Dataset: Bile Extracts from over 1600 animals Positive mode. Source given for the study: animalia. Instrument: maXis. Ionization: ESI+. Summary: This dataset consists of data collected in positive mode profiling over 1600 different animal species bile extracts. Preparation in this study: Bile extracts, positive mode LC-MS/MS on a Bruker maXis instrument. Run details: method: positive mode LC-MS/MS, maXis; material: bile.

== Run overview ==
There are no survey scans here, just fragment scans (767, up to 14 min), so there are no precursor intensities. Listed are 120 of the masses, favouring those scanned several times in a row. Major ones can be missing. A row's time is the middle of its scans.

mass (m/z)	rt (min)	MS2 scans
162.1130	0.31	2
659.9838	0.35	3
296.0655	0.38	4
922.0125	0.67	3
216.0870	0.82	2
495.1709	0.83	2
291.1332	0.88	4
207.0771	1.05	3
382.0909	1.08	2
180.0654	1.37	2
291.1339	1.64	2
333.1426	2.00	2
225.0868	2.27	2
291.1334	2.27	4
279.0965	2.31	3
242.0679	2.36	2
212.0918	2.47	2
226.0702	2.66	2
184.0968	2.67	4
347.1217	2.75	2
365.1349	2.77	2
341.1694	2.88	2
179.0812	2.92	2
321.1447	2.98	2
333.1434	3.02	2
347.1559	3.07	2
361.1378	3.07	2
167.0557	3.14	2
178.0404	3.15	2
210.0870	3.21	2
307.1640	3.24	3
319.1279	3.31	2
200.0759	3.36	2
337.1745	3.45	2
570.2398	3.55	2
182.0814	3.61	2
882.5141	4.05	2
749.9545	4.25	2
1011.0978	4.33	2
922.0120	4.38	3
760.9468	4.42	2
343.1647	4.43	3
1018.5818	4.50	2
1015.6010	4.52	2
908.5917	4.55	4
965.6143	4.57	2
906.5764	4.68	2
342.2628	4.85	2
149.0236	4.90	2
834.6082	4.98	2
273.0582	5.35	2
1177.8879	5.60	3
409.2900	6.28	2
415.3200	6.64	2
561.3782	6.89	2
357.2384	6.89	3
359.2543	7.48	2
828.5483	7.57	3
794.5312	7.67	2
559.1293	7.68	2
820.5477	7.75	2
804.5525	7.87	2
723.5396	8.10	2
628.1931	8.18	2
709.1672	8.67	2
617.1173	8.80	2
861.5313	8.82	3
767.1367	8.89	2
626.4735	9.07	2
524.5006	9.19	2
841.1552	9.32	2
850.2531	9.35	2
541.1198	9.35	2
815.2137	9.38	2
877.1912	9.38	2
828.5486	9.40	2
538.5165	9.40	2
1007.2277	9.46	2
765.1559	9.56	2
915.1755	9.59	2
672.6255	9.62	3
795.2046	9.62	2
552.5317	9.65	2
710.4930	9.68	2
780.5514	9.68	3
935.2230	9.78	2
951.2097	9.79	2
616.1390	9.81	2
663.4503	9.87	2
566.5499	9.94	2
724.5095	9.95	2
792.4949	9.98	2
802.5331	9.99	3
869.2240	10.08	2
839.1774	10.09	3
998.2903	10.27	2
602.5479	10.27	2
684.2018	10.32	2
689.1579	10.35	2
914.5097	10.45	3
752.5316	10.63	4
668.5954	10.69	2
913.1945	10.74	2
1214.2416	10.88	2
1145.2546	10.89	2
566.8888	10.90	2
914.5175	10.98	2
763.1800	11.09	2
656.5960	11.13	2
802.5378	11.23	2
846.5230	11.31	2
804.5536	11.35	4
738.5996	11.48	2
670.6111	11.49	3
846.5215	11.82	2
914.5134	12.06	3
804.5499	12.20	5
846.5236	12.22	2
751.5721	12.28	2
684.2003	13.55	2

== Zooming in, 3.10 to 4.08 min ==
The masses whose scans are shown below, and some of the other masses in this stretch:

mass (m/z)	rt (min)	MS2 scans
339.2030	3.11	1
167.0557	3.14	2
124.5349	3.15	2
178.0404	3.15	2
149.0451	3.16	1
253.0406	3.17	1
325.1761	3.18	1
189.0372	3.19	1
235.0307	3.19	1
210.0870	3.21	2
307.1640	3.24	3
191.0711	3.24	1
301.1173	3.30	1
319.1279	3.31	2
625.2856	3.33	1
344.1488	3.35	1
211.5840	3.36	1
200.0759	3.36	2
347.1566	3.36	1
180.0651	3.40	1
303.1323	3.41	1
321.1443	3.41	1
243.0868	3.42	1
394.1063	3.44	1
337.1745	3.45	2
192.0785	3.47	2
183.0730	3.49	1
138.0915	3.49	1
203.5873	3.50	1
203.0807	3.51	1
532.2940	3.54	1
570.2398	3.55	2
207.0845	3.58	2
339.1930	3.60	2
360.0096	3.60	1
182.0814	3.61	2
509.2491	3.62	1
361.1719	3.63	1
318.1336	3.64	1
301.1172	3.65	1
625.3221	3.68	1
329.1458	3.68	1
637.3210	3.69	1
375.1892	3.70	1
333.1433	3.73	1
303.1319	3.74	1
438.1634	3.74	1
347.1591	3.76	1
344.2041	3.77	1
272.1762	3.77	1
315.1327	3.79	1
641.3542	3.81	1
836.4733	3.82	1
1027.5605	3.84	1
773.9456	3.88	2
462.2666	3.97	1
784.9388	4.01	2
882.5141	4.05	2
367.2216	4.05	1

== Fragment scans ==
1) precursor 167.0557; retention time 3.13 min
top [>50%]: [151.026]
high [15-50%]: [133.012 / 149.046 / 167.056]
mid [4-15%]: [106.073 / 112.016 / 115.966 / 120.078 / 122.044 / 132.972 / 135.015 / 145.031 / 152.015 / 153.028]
Tentative composition C5H11O6+. This scan alone may not settle the call. Much of the strong signal is not assigned to this ion.

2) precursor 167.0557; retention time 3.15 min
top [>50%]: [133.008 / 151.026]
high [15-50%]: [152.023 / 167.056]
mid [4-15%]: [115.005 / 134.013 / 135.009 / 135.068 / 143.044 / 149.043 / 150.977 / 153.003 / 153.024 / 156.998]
Tentative composition C5H11O6+. This scan alone may not settle the call. Much of the strong signal is not assigned to this ion.

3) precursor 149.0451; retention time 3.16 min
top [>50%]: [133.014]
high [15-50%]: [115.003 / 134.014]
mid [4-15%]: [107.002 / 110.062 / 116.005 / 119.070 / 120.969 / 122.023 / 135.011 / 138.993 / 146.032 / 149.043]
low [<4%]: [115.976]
Tentative composition C5H9O5+. This scan alone may not settle the call. Estimated probability 0.69.
Assigned peaks: m/z 149.043 C5H9O5+ precursor; m/z 133.014 C4H5O5+ (loss of CH4); m/z 115.003 C4H3O4+

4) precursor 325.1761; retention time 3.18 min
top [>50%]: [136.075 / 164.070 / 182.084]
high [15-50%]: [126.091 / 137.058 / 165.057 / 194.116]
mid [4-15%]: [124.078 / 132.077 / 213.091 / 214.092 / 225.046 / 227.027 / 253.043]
Tentative composition C16H25N2O5+. Another ion of the same compound would help confirm this. Estimated probability 0.88.
Assigned peaks: m/z 213.091 C14H13O2+; m/z 194.116 C11H16NO2+; m/z 164.070 C9H10NO2+; m/z 137.058 C8H9O2+; m/z 136.075 C8H10NO+; m/z 126.091 C7H12NO+

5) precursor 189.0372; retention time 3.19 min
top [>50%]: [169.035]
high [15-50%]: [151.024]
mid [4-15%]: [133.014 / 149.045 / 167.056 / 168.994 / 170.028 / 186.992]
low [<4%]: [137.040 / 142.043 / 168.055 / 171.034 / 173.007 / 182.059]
Tentative composition C5H10NaO6+. Another ion of the same compound would help confirm this. Much of the strong signal is not assigned to this ion.

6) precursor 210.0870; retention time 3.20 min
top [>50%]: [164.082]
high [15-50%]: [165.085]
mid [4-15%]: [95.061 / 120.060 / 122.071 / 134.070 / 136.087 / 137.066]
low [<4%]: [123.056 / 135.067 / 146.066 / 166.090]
C9H12N3O3+; most likely C9H11N3O3 as [M+H]+. No structure assigned. Estimated probability 0.79.
Assigned peaks: m/z 164.082 C8H10N3O+ (loss of CH2O2); m/z 136.087 C7H10N3+ (loss of C2H2O3); m/z 134.070 C7H8N3+ (loss of C2H4O3); m/z 122.071 C6H8N3+ (loss of C3H4O3); m/z 95.061 C5H7N2+
Possible structures for C9H11N3O3 [M+H]+ (probability): 4-pyrimidin-2-ylmorpholine-3-carboxylic acid, O=C(O)C1COCCN1c1ncccn1: 0.19; 2-morpholin-4-ylpyrimidine-4-carboxylic acid, O=C(O)c1ccnc(N2CCOCC2)n1: 0.04; none of these: 0.77

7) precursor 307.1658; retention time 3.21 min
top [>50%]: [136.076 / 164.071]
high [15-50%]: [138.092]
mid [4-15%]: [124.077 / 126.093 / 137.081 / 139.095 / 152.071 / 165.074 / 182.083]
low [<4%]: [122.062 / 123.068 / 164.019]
Composition C16H23N2O4+; not identified further. Estimated probability 0.99.
Assigned peaks: m/z 164.071 C9H10NO2+; m/z 152.071 C8H10NO2+; m/z 138.092 C8H12NO+; m/z 136.076 C8H10NO+

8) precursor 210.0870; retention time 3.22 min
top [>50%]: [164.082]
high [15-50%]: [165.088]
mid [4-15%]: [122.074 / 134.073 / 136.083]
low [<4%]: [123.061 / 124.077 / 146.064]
C9H12N3O3+; most likely C9H11N3O3 as [M+H]+. No structure assigned. Estimated probability 0.80.
Assigned peaks: m/z 164.082 C8H10N3O+ (loss of CH2O2)
Possible structures for C9H11N3O3 [M+H]+ (probability): 4-pyrimidin-2-ylmorpholine-3-carboxylic acid, O=C(O)C1COCCN1c1ncccn1: 0.19; 2-morpholin-4-ylpyrimidine-4-carboxylic acid, O=C(O)c1ccnc(N2CCOCC2)n1: 0.04; none of these: 0.77

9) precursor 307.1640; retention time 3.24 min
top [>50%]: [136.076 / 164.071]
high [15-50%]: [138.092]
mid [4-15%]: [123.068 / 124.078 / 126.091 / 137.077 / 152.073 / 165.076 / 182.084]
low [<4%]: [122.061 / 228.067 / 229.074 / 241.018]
Composition C16H23N2O4+; not identified further. Estimated probability 0.99.
Assigned peaks: m/z 164.071 C9H10NO2+; m/z 138.092 C8H12NO+; m/z 136.076 C8H10NO+; m/z 126.091 C7H12NO+

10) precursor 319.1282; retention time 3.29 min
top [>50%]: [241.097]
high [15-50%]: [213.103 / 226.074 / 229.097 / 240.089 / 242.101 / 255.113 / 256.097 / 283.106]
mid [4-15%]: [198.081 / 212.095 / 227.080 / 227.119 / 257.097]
C16H19N2O5+; most likely C16H18N2O5 as [M+H]+. No structure assigned. Estimated probability 0.94.
Assigned peaks: m/z 283.106 C16H15N2O3+ (loss of 2 H2O); m/z 256.097 C15H14NO3+ (loss of CH5NO2); m/z 255.113 C15H15N2O2+ (loss of CH2O2 + H2O); m/z 241.097 C14H13N2O2+ (loss of C2H6O3); m/z 229.097 C13H13N2O2+ (loss of C3H6O3); m/z 227.119 C14H15N2O+ (loss of C2H4O4); m/z 213.103 C13H13N2O+
Possible structures for C16H18N2O5 [M+H]+ (probability): C=CC1=C(C)C(O)(C=C2NC(=O)C(CCC(=O)O)=C2C)NC1=O: 0.10; C=CC1=C(C)C(=O)NC1(O)C=C1NC(=O)C(CCC(=O)O)=C1C: 0.08; C=CC1=C(C)C(=O)NC1=CC1(O)NC(=O)C(CCC(=O)O)=C1C: 0.05; none of these: 0.77

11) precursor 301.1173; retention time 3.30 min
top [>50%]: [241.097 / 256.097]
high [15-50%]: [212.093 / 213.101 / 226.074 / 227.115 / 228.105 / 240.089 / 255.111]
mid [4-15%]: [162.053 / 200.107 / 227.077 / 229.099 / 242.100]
Appears at about the same time as scan 10, and together they fit one molecule, C16H18N2O5, as [M+H]+ there and [M+H-H2O]+ here. So this ion is probably C16H17N2O4+.
Assigned peaks: m/z 256.097 C15H14NO3+ (loss of CH3NO); m/z 255.111 C15H15N2O2+ (loss of CH2O2); m/z 241.097 C14H13N2O2+ (loss of C2H4O2); m/z 229.099 C13H13N2O2+ (loss of C3H4O2); m/z 227.115 C14H15N2O+ (loss of C2H2O3); m/z 213.101 C13H13N2O+ (loss of C3H4O3); m/z 200.107 C13H14NO+; m/z 162.053 C9H8NO2+

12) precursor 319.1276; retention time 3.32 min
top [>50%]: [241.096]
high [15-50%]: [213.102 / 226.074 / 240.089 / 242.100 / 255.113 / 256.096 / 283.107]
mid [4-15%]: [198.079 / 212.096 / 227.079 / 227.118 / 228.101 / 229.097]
C16H19N2O5+; most likely C16H18N2O5 as [M+H]+. No structure assigned. Estimated probability 0.94.
Assigned peaks: m/z 283.107 C16H15N2O3+ (loss of 2 H2O); m/z 256.096 C15H14NO3+ (loss of CH5NO2); m/z 255.113 C15H15N2O2+ (loss of CH2O2 + H2O); m/z 241.096 C14H13N2O2+ (loss of C2H6O3); m/z 229.097 C13H13N2O2+ (loss of C3H6O3); m/z 228.101 C14H14NO2+ (loss of C2H5NO3); m/z 227.118 C14H15N2O+ (loss of C2H4O4); m/z 213.102 C13H13N2O+
Possible structures for C16H18N2O5 [M+H]+ (probability): C=CC1=C(C)C(O)(C=C2NC(=O)C(CCC(=O)O)=C2C)NC1=O: 0.10; C=CC1=C(C)C(=O)NC1(O)C=C1NC(=O)C(CCC(=O)O)=C1C: 0.08; C=CC1=C(C)C(=O)NC1=CC1(O)NC(=O)C(CCC(=O)O)=C1C: 0.05; none of these: 0.77

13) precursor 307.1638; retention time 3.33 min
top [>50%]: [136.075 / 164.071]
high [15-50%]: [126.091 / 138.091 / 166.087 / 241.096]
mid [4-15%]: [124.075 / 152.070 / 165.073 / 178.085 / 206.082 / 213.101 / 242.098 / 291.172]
Formula candidates: C16H23N2O4+, score 0.27. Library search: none.

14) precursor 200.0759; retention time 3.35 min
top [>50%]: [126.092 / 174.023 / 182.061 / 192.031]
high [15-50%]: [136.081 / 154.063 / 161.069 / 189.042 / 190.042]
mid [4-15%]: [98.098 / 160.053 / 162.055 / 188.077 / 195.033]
By mass alone: 98.098 C6H12N+. Formula: undetermined. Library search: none.

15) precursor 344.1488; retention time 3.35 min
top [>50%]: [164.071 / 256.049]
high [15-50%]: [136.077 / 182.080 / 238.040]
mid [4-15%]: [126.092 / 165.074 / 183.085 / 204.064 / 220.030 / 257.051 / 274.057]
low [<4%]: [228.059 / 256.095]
Tentative composition C19H22NO5+. Estimated probability 0.54.
Assigned peaks: m/z 204.064 C11H10NO3+; m/z 182.080 C9H12NO3+; m/z 164.071 C9H10NO2+; m/z 136.077 C8H10NO+; m/z 126.092 C7H12NO+
Possible structures for C19H21NO5 [M+H]+ (probability): Cc1cc(NC(=O)C(=O)O)cc(C)c1Oc1ccc(O)c(C(C)C)c1: 0.15; none of these: 0.85

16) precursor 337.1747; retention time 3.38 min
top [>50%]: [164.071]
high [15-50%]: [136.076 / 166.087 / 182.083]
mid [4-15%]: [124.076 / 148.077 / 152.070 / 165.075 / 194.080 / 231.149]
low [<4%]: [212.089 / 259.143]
Tentative composition C17H25N2O5+. Estimated probability 0.54.
Assigned peaks: m/z 231.149 C14H19N2O+; m/z 194.080 C10H12NO3+; m/z 182.083 C9H12NO3+; m/z 166.087 C9H12NO2+; m/z 164.071 C9H10NO2+; m/z 152.070 C8H10NO2+; m/z 148.077 C9H10NO+; m/z 136.076 C8H10NO+; m/z 124.076 C7H10NO+

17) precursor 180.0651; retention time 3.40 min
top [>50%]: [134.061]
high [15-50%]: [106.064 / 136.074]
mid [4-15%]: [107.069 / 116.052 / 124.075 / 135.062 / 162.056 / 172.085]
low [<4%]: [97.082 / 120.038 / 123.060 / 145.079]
C9H10NO3+; most likely C9H9NO3 as [M+H]+. No structure assigned. Estimated probability 0.99.
Assigned peaks: m/z 162.056 C9H8NO2+ (loss of H2O); m/z 136.074 C8H10NO+ (loss of CO2); m/z 134.061 C8H8NO+ (loss of CH2O2); m/z 124.075 C7H10NO+ (loss of C2O2); m/z 106.064 C7H8N+ (loss of C2H2O3)
Possible structures for C9H9NO3 [M+H]+ (probability): O=C(O)CCC(=O)c1cccnc1: 0.27; C=NC1=CC2OC2(C=CC(=O)O)C1: 0.12; 1-hydroxy-7,9a-dihydro-1H-quinolizine-2,6-dione, O=C1C=CN2C(=O)CC=CC2C1O: 0.05; none of these: 0.56

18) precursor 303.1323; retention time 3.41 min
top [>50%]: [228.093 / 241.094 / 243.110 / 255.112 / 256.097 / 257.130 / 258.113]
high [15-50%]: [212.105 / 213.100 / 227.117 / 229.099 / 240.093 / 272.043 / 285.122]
C16H19N2O4+; most likely C16H18N2O4 as [M+H]+. No structure assigned. Estimated probability 0.75.
Assigned peaks: m/z 285.122 C16H17N2O3+ (loss of H2O); m/z 258.113 C15H16NO3+ (loss of CH3NO); m/z 257.130 C15H17N2O2+ (loss of CH2O2); m/z 256.097 C15H14NO3+ (loss of CH5NO); m/z 255.112 C15H15N2O2+ (loss of CH4O2); m/z 243.110 C14H15N2O2+ (loss of C2H4O2); m/z 229.099 C13H13N2O2+ (loss of C3H6O2); m/z 227.117 C14H15N2O+ (loss of C2H4O3); m/z 213.100 C13H13N2O+ (loss of C3H6O3)

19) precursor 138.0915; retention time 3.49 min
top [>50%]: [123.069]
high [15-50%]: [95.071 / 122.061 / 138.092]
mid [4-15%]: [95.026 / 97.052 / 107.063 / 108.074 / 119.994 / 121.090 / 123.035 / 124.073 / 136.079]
C8H12NO+; most likely C8H11NO as [M+H]+. No structure assigned. Estimated probability 0.92.
Assigned peaks: m/z 138.092 C8H12NO+ precursor; m/z 122.061 C7H8NO+ (loss of CH4)
Possible structures for C8H11NO [M+H]+ (probability): 4-Dimethylaminophenol, CN(C)c1ccc(O)cc1: 0.32; 2-Methoxy-5-methylaniline, COc1ccc(C)cc1N: 0.06; 2-Ethyl-3-hydroxy-6-methylpyridine, CCc1nc(C)ccc1O: 0.04; none of these: 0.58

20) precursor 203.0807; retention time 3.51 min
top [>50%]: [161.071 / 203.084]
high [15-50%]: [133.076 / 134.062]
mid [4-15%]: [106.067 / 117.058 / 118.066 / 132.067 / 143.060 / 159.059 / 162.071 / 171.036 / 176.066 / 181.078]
C11H11N2O2+; most likely C11H10N2O2 as [M+H]+. No structure assigned. Estimated probability 0.82.
Assigned peaks: m/z 161.071 C9H9N2O+ (loss of C2H2O); m/z 143.060 C9H7N2+ (loss of C2H4O2); m/z 133.076 C8H9N2+ (loss of C3H2O2); m/z 118.066 C8H8N+ (loss of C3H3NO2)
Possible structures for C11H10N2O2 [M+H]+ (probability): CC(=O)Nc1cnc2c(O)cccc2c1 (in silico): 0.06; CC(=O)Nc1cnc2ccc(O)cc2c1 (in silico): 0.04; none of these: 0.90

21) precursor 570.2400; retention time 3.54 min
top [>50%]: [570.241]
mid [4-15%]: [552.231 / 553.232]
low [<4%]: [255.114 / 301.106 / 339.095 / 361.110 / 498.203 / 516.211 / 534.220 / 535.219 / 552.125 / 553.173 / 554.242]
Neutral losses: H2O to 552.231, 2 H2O to 534.220, 3 H2O to 516.211. Formula: undetermined. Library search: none.

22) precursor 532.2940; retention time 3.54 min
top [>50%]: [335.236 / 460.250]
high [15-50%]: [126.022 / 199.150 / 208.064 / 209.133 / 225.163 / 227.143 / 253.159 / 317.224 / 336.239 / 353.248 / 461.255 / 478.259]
C26H46NO8S+; most likely C26H45NO8S as [M+H]+. No structure assigned. Estimated probability 0.98. Likely class: Steroids and steroid derivatives.
Assigned peaks: m/z 478.259 C26H40NO5S+ (loss of 3 H2O); m/z 460.250 C26H38NO4S+; m/z 317.224 C24H29+; m/z 227.143 C16H19O+; m/z 225.163 C17H21+; m/z 208.064 C7H14NO4S+; m/z 126.022 C2H8NO3S+
Possible structures for C26H45NO8S [M+H]+ (probability): CC(CCC(=O)NCCS(=O)(=O)O)C1CCC2(O)C3C(O)CC4CC(O)CC(O)C4(C)C3CCC12C: 0.04; CC(CCC(=O)NCCS(=O)(=O)O)C1CCC2C3C(O)C(O)C4CC(O)CCC4(C)C3CC(O)C12C (in silico): 0.03; CC(CCC(=O)NCCS(=O)(=O)O)C1CCC2C3C(O)CC4CC(O)CC(O)C4(C)C3CC(O)C12C (in silico): 0.03; none of these: 0.90

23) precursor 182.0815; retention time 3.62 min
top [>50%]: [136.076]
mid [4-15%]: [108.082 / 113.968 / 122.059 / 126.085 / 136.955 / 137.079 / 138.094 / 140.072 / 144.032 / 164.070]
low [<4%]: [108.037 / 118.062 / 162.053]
C9H12NO3+; most likely C9H11NO3 as [M+H]+. No structure assigned. Estimated probability 0.93.
Assigned peaks: m/z 164.070 C9H10NO2+ (loss of H2O); m/z 140.072 C7H10NO2+ (loss of C2H2O); m/z 136.076 C8H10NO+ (loss of CH2O2); m/z 122.059 C7H8NO+ (loss of C2H4O2); m/z 108.082 C7H10N+ (loss of C2H2O3)

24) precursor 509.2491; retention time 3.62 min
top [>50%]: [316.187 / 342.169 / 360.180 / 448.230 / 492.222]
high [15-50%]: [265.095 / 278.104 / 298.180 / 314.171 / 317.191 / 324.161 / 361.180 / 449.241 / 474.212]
Neutral losses: NH3 to 492.222, H2O + NH3 to 474.212. Formula candidates: C25H37N2O9+, score 0.26. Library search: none.

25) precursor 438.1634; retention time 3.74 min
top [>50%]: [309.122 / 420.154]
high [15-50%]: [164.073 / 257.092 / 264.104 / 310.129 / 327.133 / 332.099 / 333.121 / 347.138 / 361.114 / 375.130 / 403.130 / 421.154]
Neutral losses: H2O to 420.154, C5H7NO3 to 309.122. Formula candidates: C23H24N3O6+, score 0.55. The first would be C23H23N3O6 as [M+H]+. Assuming C23H24N3O6+: assigned ions: 420.154 C23H22N3O5+, 403.130 C23H19N2O5+, 375.130 C22H19N2O4+, 361.114 C21H17N2O4+, 347.138 C21H19N2O3+, 333.121 C20H17N2O3+, 327.133 C18H19N2O4+, 310.129 C15H20NO6+, 309.122 C18H17N2O3+, 264.104 C17H14NO2+, 257.092 C14H13N2O3+. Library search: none.

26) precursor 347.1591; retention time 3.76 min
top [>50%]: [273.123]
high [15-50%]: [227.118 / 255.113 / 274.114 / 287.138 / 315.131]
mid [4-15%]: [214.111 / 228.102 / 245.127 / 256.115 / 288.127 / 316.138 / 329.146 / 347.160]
C18H23N2O5+; most likely C18H22N2O5 as [M+H]+. No structure assigned. Estimated probability 0.94.
Assigned peaks: m/z 347.160 C18H23N2O5+ precursor; m/z 329.146 C18H21N2O4+ (loss of H2O); m/z 315.131 C17H19N2O4+ (loss of CH4O); m/z 287.138 C16H19N2O3+ (loss of C2H4O2); m/z 273.123 C15H17N2O3+ (loss of C3H6O2); m/z 255.113 C15H15N2O2+ (loss of C3H8O3); m/z 245.127 C14H17N2O2+; m/z 228.102 C14H14NO2+; m/z 227.118 C14H15N2O+

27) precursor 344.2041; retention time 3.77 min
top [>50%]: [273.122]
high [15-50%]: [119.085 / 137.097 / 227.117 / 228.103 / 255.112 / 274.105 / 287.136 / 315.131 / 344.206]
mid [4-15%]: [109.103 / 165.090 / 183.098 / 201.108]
By mass alone: 109.103 C8H13+. Formula candidates: C17H30NO6+, score 0.45. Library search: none.

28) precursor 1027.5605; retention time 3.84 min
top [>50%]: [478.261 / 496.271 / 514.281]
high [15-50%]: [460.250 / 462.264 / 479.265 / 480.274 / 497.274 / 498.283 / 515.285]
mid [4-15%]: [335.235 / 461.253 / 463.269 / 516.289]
Composition C52H87N2O14S2+; not identified further. Estimated probability 0.99. Likely class: Steroids and steroid derivatives.

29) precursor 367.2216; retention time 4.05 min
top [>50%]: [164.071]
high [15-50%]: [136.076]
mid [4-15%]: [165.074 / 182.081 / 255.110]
Formula candidates: C19H31N2O5+, score 0.31. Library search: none.

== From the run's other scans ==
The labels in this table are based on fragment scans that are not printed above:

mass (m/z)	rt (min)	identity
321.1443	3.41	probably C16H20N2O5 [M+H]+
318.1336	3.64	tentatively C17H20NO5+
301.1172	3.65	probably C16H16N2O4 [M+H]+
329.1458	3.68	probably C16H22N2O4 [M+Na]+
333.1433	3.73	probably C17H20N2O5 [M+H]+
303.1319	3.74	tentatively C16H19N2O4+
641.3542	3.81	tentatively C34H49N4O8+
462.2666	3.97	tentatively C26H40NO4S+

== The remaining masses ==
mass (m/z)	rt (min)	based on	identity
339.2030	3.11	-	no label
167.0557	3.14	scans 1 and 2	tentatively C5H11O6+ (the spectrum may be mixed)
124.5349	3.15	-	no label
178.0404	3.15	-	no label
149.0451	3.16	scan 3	tentatively C5H9O5+
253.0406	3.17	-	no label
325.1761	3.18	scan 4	tentatively C16H25N2O5+
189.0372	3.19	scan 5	tentatively C5H10NaO6+ (the spectrum may be mixed)
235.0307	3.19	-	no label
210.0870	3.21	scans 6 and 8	probably C9H11N3O3 [M+H]+
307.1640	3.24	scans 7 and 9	C16H23N2O4+
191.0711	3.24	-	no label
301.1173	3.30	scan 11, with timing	probably [M+H-H2O]+ of the molecule that gives 319.1279 (C16H18N2O5)
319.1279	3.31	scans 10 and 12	probably C16H18N2O5 [M+H]+
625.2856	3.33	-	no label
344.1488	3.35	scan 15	tentatively C19H22NO5+
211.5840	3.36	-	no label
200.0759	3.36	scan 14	no label
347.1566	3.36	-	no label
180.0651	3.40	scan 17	probably C9H9NO3 [M+H]+
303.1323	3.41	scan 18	probably C16H18N2O4 [M+H]+
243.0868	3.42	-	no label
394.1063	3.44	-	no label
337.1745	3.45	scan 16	tentatively C17H25N2O5+
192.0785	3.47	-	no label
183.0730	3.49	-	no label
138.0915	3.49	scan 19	probably C8H11NO [M+H]+
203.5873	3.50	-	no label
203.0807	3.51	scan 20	probably C11H10N2O2 [M+H]+
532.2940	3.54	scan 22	probably C26H45NO8S [M+H]+
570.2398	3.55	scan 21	no label
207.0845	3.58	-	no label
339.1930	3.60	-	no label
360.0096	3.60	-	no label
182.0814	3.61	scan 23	probably C9H11NO3 [M+H]+
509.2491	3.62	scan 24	no label
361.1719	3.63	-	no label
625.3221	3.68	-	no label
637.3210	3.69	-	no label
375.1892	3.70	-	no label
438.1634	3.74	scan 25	no label
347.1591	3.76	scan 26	probably C18H22N2O5 [M+H]+
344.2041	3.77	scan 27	no label
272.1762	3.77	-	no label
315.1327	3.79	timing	probably [M+H-H2O]+ of the molecule that gives 333.1433 (C17H20N2O5)
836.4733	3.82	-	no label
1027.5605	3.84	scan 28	C52H87N2O14S2+
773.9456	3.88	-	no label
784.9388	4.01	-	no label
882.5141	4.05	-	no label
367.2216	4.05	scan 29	no label

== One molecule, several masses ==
- At 3.31 min, 2 masses probably come from one molecule, C16H18N2O5: 319.1279 [M+H]+ and 301.1173 [M+H-H2O]+.
- At 3.73 min, 2 masses probably come from one molecule, C17H20N2O5: 333.1433 [M+H]+ and 315.1327 [M+H-H2O]+.